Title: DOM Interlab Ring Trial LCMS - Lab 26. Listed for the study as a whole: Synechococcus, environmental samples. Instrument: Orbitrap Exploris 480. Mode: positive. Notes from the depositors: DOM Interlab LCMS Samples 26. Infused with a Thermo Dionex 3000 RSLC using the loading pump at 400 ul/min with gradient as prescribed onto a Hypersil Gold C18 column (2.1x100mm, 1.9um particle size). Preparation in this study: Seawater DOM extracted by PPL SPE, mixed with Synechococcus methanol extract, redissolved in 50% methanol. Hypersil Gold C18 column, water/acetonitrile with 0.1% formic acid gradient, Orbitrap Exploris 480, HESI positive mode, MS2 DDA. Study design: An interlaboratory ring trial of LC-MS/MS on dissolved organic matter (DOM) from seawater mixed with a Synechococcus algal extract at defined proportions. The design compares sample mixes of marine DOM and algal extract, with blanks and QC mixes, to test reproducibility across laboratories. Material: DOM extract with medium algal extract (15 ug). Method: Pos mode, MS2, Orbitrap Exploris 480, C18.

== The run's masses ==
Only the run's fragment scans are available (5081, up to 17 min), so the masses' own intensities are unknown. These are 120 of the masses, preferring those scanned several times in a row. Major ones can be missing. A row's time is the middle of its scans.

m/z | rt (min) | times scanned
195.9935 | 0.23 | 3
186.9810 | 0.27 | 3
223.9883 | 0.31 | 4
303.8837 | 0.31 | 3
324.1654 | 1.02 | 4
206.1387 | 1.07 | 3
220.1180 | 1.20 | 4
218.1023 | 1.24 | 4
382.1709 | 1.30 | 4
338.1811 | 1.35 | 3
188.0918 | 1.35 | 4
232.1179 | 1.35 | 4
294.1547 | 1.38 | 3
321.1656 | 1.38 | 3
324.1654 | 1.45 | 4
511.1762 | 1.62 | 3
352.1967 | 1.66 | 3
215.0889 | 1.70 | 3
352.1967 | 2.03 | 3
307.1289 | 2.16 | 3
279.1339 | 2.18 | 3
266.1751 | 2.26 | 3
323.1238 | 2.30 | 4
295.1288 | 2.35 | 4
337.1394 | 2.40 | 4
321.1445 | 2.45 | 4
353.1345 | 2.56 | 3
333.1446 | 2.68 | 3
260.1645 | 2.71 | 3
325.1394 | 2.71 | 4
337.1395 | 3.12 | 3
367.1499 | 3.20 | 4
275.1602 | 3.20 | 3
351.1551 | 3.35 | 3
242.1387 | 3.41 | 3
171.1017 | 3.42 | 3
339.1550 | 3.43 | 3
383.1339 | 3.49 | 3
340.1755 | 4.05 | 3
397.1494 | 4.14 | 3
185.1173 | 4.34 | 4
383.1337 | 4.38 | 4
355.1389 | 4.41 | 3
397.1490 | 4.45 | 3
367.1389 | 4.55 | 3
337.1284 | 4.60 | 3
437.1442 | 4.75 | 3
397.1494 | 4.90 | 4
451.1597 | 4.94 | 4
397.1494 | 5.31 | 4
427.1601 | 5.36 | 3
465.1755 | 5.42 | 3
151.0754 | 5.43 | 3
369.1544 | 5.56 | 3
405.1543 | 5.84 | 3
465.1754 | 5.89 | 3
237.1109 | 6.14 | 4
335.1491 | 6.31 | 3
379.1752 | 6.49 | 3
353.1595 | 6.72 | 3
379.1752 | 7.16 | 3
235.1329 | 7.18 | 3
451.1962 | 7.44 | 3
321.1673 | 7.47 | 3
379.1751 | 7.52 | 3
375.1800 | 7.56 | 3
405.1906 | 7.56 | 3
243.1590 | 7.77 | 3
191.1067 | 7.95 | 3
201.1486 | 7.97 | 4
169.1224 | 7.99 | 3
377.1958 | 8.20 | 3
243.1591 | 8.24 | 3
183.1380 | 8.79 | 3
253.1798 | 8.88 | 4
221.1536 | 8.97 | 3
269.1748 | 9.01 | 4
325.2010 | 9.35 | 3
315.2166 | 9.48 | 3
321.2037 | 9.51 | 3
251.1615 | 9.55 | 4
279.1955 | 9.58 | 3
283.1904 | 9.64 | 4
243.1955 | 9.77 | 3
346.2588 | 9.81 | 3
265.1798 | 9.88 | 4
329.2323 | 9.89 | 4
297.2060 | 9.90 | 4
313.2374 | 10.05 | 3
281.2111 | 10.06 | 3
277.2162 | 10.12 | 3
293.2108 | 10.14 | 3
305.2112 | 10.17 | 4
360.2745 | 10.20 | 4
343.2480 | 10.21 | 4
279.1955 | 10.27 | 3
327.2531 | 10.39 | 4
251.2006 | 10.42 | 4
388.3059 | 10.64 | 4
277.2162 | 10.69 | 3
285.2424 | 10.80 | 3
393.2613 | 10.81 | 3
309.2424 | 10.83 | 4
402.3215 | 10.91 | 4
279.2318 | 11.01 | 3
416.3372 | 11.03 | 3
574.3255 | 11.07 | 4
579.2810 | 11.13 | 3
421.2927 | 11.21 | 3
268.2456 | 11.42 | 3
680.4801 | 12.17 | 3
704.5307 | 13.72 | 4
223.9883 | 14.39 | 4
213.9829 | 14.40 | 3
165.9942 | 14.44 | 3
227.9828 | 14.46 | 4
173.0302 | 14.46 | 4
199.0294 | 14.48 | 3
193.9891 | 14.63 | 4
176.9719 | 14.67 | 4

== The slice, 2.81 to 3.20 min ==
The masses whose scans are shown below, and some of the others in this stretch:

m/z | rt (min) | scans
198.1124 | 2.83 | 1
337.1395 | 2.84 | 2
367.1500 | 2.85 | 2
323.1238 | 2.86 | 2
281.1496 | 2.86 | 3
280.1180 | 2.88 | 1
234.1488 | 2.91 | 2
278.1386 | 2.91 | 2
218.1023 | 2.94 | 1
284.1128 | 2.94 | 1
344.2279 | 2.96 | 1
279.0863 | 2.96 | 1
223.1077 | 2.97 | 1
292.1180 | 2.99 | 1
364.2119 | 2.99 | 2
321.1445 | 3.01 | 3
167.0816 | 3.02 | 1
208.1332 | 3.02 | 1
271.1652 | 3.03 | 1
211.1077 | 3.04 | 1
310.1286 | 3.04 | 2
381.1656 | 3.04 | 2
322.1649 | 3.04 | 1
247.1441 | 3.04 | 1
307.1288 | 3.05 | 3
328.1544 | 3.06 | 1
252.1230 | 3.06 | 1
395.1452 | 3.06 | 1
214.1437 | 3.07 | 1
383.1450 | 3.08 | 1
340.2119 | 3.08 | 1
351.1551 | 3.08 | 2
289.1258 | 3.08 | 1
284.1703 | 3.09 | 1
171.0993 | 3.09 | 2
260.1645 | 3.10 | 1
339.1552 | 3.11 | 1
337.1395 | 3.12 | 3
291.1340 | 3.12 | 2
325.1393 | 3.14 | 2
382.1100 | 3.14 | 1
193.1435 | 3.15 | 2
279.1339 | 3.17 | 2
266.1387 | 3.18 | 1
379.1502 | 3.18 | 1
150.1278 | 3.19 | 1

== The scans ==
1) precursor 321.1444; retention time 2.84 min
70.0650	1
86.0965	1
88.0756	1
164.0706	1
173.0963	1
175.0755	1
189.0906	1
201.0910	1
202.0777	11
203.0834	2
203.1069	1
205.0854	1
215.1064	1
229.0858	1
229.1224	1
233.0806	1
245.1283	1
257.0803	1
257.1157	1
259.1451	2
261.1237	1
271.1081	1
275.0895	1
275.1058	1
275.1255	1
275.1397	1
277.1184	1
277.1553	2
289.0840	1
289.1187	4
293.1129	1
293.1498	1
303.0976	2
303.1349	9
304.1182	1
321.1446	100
The ion is C16H21N2O5+. A better scan would help confirm this.

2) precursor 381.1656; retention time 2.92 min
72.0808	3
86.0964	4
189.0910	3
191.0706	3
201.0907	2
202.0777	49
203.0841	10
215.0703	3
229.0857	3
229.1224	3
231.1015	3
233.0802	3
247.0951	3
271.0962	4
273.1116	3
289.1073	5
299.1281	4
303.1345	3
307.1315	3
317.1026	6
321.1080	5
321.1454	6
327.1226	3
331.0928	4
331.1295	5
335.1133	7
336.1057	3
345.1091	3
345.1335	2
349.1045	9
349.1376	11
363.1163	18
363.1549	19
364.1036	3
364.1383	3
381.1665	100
Ion formula probably C18H25N2O7+. Another ion of the same compound would help confirm this.
Peak assignments:
72.0808 C4H10N+
86.0964 C5H12N+
189.0910 C12H13O2+ (loss of C6H12N2O5)
191.0706 C11H11O3+ (loss of C7H14N2O4)
201.0907 C13H13O2+ (loss of C5H12N2O5)
215.0703 C13H11O3+ (loss of C5H14N2O4)
229.0857 C14H13O3+ (loss of C4H12N2O4)
229.1224 C15H17O2+ (loss of C3H8N2O5)
231.1015 C14H15O3+ (loss of C4H10N2O4)
233.0802 C13H13O4+ (loss of C5H12N2O3)
271.0962 C16H15O4+
273.1116 C16H17O4+ (loss of C2H8N2O3)
289.1073 C16H17O5+ (loss of C2H8N2O2)
303.1345 C16H19N2O4+ (loss of C2H6O3)
317.1026 C17H17O6+
321.1080 C15H17N2O6+ (loss of C3H8O)
321.1454 C16H21N2O5+ (loss of C2H4O2)
331.1295 C17H19N2O5+
335.1133 C17H19O7+ (loss of CH6N2)
363.1549 C18H23N2O6+ (loss of H2O)
364.1383 C18H22NO7+ (loss of NH3)
381.1665 precursor

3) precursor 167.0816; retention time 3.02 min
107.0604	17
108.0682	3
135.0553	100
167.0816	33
The ion is C8H11N2O2+.
Peak assignments:
107.0604 C6H7N2+ (loss of C2H4O2)
135.0553 C7H7N2O+ (loss of CH4O)
167.0816 precursor

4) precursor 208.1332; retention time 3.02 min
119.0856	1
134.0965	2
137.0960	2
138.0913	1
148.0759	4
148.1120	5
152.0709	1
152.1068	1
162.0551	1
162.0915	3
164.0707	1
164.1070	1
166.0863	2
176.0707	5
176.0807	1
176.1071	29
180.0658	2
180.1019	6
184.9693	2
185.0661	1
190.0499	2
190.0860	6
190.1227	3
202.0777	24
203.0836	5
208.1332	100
The ion is C12H18NO2+.
Peak assignments:
119.0856 C9H11+ (loss of C3H7NO2)
134.0965 C9H12N+ (loss of C3H6O2)
137.0960 C9H13O+ (loss of C3H5NO)
138.0913 C8H12NO+ (loss of C4H6O)
148.0759 C9H10NO+ (loss of C3H8O)
148.1120 C10H14N+ (loss of C2H4O2)
162.0915 C10H12NO+ (loss of C2H6O)
166.0863 C9H12NO2+ (loss of C3H6)
176.1071 C11H14NO+ (loss of CH4O)
180.1019 C10H14NO2+ (loss of C2H4)
190.1227 C12H16NO+ (loss of H2O)
208.1332 precursor

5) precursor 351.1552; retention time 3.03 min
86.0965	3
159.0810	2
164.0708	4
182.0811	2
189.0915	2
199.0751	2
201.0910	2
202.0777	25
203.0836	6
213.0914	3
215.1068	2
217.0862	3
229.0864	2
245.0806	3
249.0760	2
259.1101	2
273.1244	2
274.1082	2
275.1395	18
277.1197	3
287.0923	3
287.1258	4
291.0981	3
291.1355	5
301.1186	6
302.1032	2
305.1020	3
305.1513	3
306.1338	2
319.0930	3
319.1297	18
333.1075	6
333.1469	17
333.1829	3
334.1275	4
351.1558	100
The ion is C17H23N2O6+.
Peak assignments:
86.0965 C5H12N+
159.0810 C11H11O+ (loss of C6H12N2O5)
164.0708 C9H10NO2+ (loss of C8H13NO4)
182.0811 C9H12NO3+ (loss of C8H11NO3)
189.0915 C12H13O2+ (loss of C5H10N2O4)
199.0751 C13H11O2+ (loss of C4H12N2O4)
201.0910 C13H13O2+ (loss of C4H10N2O4)
213.0914 C14H13O2+ (loss of C3H10N2O4)
215.1068 C14H15O2+ (loss of C3H8N2O4)
217.0862 C13H13O3+ (loss of C4H10N2O3)
229.0864 C14H13O3+ (loss of C3H10N2O3)
245.0806 C14H13O4+ (loss of C3H10N2O2)
249.0760 C13H13O5+ (loss of C4H10N2O)
274.1082 C15H16NO4+ (loss of C2H7NO2)
275.1395 C15H19N2O3+ (loss of C2H4O3)
287.0923 C16H15O5+
291.0981 C14H15N2O5+ (loss of C3H8O)
301.1186 C16H17N2O4+
302.1032 C16H16NO5+
305.1020 C16H17O6+ (loss of CH6N2)
306.1338 C16H20NO5+ (loss of CH3NO)
319.1297 C16H19N2O5+ (loss of CH4O)
334.1275 C17H20NO6+ (loss of NH3)
351.1558 precursor

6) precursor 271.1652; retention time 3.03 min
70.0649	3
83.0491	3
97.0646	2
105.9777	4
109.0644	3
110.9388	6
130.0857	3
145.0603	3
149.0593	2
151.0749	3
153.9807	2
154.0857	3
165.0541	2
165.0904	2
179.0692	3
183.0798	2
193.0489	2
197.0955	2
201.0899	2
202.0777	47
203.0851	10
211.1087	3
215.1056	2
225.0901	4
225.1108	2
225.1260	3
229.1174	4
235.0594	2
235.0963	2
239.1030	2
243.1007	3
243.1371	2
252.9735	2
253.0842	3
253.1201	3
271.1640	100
Ion formula probably C13H23N2O4+. The call may need more than this one scan.

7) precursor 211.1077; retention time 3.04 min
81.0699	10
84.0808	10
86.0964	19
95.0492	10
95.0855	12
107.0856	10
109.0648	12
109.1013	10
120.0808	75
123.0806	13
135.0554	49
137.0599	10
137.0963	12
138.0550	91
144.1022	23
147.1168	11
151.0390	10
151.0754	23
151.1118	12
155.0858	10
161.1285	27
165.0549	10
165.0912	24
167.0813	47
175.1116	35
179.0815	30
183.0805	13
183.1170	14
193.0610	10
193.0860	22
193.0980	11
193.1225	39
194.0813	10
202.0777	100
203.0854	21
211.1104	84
Precursor loses H2O to 193.0980, CH4O to 179.0815. Low-mass fragments fit 167.0813 C8H11N2O2+, 165.0912 C10H13O2+, 161.1285 C7H17N2O2+, 151.0754 C9H11O2+, 147.1168 C11H15+, 144.1022 C7H14NO2+, 138.0550 C7H8NO2+, 137.0963 C9H13O+, 137.0599 C8H9O2+, 123.0806 C8H11O+, 120.0808 C8H10N+, 109.1013 C8H13+, 109.0648 C7H9O+, 107.0856 C8H11+, 95.0855 C7H11+, 95.0492 C6H7O+, 86.0964 C5H12N+, 84.0808 C5H10N+, 81.0699 C6H9+. Commonly read as 120.0808 (phenylalanine immonium), 86.0964 (leucine or isoleucine immonium), though other structures fit.

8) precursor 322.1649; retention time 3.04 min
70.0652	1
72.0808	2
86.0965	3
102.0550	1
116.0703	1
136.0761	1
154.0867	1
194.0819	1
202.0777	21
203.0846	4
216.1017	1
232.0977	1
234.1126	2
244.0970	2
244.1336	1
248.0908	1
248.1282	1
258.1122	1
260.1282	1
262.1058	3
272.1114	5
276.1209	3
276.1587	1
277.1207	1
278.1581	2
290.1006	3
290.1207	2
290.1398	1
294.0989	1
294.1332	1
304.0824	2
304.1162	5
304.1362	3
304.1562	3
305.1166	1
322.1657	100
Ion formula probably C17H24NO5+. The call may need more than this one scan.

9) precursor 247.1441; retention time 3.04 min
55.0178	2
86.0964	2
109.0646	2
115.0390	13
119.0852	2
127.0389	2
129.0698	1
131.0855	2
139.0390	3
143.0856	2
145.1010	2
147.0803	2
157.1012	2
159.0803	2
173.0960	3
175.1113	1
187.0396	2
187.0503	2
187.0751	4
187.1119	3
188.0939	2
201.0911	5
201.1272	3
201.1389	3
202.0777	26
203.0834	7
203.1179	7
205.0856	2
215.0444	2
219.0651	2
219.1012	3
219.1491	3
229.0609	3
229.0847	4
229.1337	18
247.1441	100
Ion formula probably C14H19N2O2+. Another ion of the same compound would help confirm this.

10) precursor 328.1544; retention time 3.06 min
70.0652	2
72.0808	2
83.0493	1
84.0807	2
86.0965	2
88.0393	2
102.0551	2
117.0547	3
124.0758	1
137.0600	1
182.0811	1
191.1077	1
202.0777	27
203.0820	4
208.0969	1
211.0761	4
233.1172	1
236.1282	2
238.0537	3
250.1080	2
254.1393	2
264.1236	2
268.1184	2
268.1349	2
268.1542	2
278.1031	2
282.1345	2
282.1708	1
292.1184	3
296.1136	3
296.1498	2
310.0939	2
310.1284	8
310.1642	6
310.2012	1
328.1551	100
Low-mass fragments fit 117.0547 C5H9O3+, 102.0551 C4H8NO2+, 88.0393 C3H6NO2+, 86.0965 C5H12N+, 84.0807 C5H10N+, 83.0493 C5H7O+, 72.0808 C4H10N+, 70.0652 C4H8N+. Candidate ion formulas, none certain: C19H22NO4+ 0.48.

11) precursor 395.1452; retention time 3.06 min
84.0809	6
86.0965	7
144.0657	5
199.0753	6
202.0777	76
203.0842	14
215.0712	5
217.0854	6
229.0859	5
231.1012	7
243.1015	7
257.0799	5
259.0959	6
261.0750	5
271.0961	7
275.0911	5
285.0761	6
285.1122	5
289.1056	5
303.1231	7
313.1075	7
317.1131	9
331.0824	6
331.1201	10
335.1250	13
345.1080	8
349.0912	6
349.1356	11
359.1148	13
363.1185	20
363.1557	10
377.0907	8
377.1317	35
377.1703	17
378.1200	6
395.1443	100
Precursor loses CH4O to 363.1185, C2H4O2 to 335.1250. Low-mass fragments fit 144.0657 C6H10NO3+, 86.0965 C5H12N+, 84.0809 C5H10N+.

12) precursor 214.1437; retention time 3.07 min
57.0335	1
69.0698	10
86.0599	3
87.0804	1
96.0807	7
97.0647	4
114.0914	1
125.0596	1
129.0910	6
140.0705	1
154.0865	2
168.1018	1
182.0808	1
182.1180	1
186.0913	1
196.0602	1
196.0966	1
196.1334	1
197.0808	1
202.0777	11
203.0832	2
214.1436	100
Ion formula probably C11H20NO3+.
Peak assignments:
57.0335 C3H5O+ (loss of C8H15NO2)
69.0698 C5H9+ (loss of C6H11NO3)
86.0599 C4H8NO+ (loss of C7H12O2)
87.0804 C5H11O+ (loss of C6H9NO2)
96.0807 C6H10N+ (loss of C5H10O3)
97.0647 C6H9O+ (loss of C5H11NO2)
114.0914 C6H12NO+ (loss of C5H8O2)
125.0596 C7H9O2+ (loss of C4H11NO)
129.0910 C7H13O2+ (loss of C4H7NO)
140.0705 C7H10NO2+ (loss of C4H10O)
154.0865 C8H12NO2+ (loss of C3H8O)
168.1018 C9H14NO2+ (loss of C2H6O)
182.1180 C10H16NO2+ (loss of CH4O)
196.1334 C11H18NO2+ (loss of H2O)
214.1436 precursor

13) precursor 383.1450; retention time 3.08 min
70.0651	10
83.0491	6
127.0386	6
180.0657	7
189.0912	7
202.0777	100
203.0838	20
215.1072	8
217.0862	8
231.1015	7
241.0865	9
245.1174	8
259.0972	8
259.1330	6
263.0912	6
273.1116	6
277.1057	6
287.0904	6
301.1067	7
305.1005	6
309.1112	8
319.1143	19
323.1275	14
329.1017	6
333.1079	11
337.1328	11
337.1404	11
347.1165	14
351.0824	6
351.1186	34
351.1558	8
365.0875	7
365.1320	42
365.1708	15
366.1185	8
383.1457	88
Ion formula probably C17H23N2O8+.
Peak assignments:
70.0651 C4H8N+
83.0491 C5H7O+
127.0386 C6H7O3+
180.0657 C9H10NO3+
189.0912 C12H13O2+ (loss of C5H10N2O6)
215.1072 C14H15O2+ (loss of C3H8N2O6)
217.0862 C13H13O3+ (loss of C4H10N2O5)
231.1015 C14H15O3+ (loss of C3H8N2O5)
241.0865 C15H13O3+
245.1174 C15H17O3+ (loss of C2H6N2O5)
259.0972 C15H15O4+ (loss of C2H8N2O4)
259.1330 C16H19O3+ (loss of CH4N2O5)
263.0912 C14H15O5+ (loss of C3H8N2O3)
273.1116 C16H17O4+ (loss of CH6N2O4)
287.0904 C16H15O5+
319.1143 C12H19N2O8+ (loss of C5H4)
333.1079 C16H17N2O6+
337.1404 C16H21N2O6+ (loss of CH2O2)
351.1186 C16H19N2O7+ (loss of CH4O)
366.1185 C17H20NO8+ (loss of NH3)
383.1457 precursor

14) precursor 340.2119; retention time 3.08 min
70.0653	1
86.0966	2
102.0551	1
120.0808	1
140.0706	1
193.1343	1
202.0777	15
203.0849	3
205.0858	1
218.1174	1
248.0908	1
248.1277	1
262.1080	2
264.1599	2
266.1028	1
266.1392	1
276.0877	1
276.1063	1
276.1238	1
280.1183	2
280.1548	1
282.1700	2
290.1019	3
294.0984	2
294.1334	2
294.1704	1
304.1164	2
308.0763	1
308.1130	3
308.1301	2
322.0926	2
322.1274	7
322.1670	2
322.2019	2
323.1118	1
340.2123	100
Probably not a sample metabolite as such: calcium adduct ion, CaC12H34N3O5+.

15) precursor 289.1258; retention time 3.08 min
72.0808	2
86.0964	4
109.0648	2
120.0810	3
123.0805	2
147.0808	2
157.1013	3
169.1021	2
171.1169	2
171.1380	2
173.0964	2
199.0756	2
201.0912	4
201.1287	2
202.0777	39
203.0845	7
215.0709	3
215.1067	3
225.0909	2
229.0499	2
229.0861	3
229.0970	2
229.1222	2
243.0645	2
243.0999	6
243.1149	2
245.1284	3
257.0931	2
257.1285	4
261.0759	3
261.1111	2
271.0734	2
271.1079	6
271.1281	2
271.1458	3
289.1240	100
Low-mass fragments fit 157.1013 C12H13+, 120.0810 C8H10N+, 86.0964 C5H12N+, 72.0808 C4H10N+.

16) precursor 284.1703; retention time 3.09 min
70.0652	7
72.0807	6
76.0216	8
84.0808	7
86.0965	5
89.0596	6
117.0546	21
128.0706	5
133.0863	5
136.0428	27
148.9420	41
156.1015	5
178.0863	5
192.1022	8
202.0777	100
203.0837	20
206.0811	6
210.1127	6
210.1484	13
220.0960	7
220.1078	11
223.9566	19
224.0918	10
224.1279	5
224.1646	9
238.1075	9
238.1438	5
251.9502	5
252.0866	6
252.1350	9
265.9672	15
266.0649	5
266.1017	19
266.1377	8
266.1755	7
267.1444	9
Ion formula probably C11H26NO7+. Another ion of the same compound would help confirm this.

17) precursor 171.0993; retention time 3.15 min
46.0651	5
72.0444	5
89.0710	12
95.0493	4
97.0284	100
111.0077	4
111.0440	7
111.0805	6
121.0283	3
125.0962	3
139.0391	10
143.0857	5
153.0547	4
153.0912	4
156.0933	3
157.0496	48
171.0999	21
Low-mass fragments fit 111.0440 C6H7O2+, 97.0284 C5H5O2+, 46.0651 C2H8N+.

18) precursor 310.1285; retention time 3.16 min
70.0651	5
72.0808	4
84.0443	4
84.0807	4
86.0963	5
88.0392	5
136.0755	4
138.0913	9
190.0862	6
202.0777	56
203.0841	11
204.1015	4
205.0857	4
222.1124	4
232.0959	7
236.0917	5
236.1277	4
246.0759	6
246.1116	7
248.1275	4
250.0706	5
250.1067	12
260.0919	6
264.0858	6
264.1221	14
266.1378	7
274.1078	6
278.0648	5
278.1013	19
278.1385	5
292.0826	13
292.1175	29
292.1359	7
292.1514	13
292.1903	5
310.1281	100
C15H20NO6+; most likely C15H19NO6 as [M+H]+. No structure assigned.
Peak assignments:
70.0651 C4H8N+
72.0808 C4H10N+
84.0443 C4H6NO+
84.0807 C5H10N+
86.0963 C5H12N+
88.0392 C3H6NO2+
136.0755 C8H10NO+ (loss of C7H10O5)
138.0913 C8H12NO+ (loss of C7H8O5)
190.0862 C11H12NO2+ (loss of C4H8O4)
204.1015 C12H14NO2+ (loss of C3H6O4)
205.0857 C12H13O3+ (loss of C3H7NO3)
222.1124 C12H16NO3+ (loss of C3H4O3)
232.0959 C13H14NO3+ (loss of C2H6O3)
236.0917 C12H14NO4+ (loss of C3H6O2)
236.1277 C13H18NO3+ (loss of C2H2O3)
246.0759 C13H12NO4+
246.1116 C14H16NO3+ (loss of CH2O2 + H2O)
248.1275 C14H18NO3+ (loss of CH2O3)
250.0706 C12H12NO5+ (loss of C3H8O)
250.1067 C13H16NO4+ (loss of C2H4O2)
260.0919 C14H14NO4+
264.0858 C13H14NO5+ (loss of C2H6O)
264.1221 C14H18NO4+ (loss of CH2O2)
266.1378 C14H20NO4+ (loss of CO2)
274.1078 C15H16NO4+ (loss of 2 H2O)
278.1013 C14H16NO5+ (loss of CH4O)
292.1175 C15H18NO5+ (loss of H2O)
310.1281 precursor

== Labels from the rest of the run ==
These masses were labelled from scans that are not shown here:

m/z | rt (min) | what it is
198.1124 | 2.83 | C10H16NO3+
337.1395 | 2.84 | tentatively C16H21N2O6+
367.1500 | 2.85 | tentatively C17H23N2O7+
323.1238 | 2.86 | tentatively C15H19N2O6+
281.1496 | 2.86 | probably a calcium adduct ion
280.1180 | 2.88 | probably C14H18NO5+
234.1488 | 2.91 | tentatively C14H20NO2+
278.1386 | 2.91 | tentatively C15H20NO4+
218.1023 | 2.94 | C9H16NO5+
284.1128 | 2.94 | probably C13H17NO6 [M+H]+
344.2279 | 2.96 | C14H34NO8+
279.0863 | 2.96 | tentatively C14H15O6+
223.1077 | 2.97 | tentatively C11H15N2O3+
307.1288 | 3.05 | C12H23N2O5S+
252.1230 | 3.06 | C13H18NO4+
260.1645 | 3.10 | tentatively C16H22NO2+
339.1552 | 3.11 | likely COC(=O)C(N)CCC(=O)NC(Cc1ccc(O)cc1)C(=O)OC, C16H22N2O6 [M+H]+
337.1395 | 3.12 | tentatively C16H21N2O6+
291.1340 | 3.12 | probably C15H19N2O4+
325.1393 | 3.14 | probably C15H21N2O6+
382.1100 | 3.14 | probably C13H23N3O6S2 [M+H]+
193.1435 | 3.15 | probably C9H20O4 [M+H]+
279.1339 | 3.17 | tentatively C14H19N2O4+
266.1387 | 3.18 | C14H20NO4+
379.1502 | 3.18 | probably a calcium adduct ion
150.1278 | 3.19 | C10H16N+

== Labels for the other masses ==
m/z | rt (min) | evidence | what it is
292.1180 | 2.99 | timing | probably [M+H-H2O]+ of the molecule that gives 310.1286 (C15H19NO6)
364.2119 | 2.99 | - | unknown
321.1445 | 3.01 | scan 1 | probably C16H21N2O5+
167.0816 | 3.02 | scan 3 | C8H11N2O2+
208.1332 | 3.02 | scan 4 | C12H18NO2+
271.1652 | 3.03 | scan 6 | tentatively C13H23N2O4+
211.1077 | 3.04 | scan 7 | unknown
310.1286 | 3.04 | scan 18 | probably C15H19NO6 [M+H]+
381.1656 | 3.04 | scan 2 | tentatively C18H25N2O7+
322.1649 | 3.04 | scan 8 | tentatively C17H24NO5+
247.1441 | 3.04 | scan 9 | tentatively C14H19N2O2+
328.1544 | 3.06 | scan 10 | unknown
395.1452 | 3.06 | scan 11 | unknown
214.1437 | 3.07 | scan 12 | tentatively C11H20NO3+
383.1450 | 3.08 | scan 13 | tentatively C17H23N2O8+
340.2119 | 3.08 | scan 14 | probably a calcium adduct ion
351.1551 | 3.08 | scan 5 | C17H23N2O6+
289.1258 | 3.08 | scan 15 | unknown
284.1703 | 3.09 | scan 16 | tentatively C11H26NO7+
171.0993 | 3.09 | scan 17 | unknown

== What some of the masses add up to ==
- At 3.04 min, 2 masses probably come from one molecule, C15H19NO6: 310.1286 [M+H]+ and 292.1180 [M+H-H2O]+.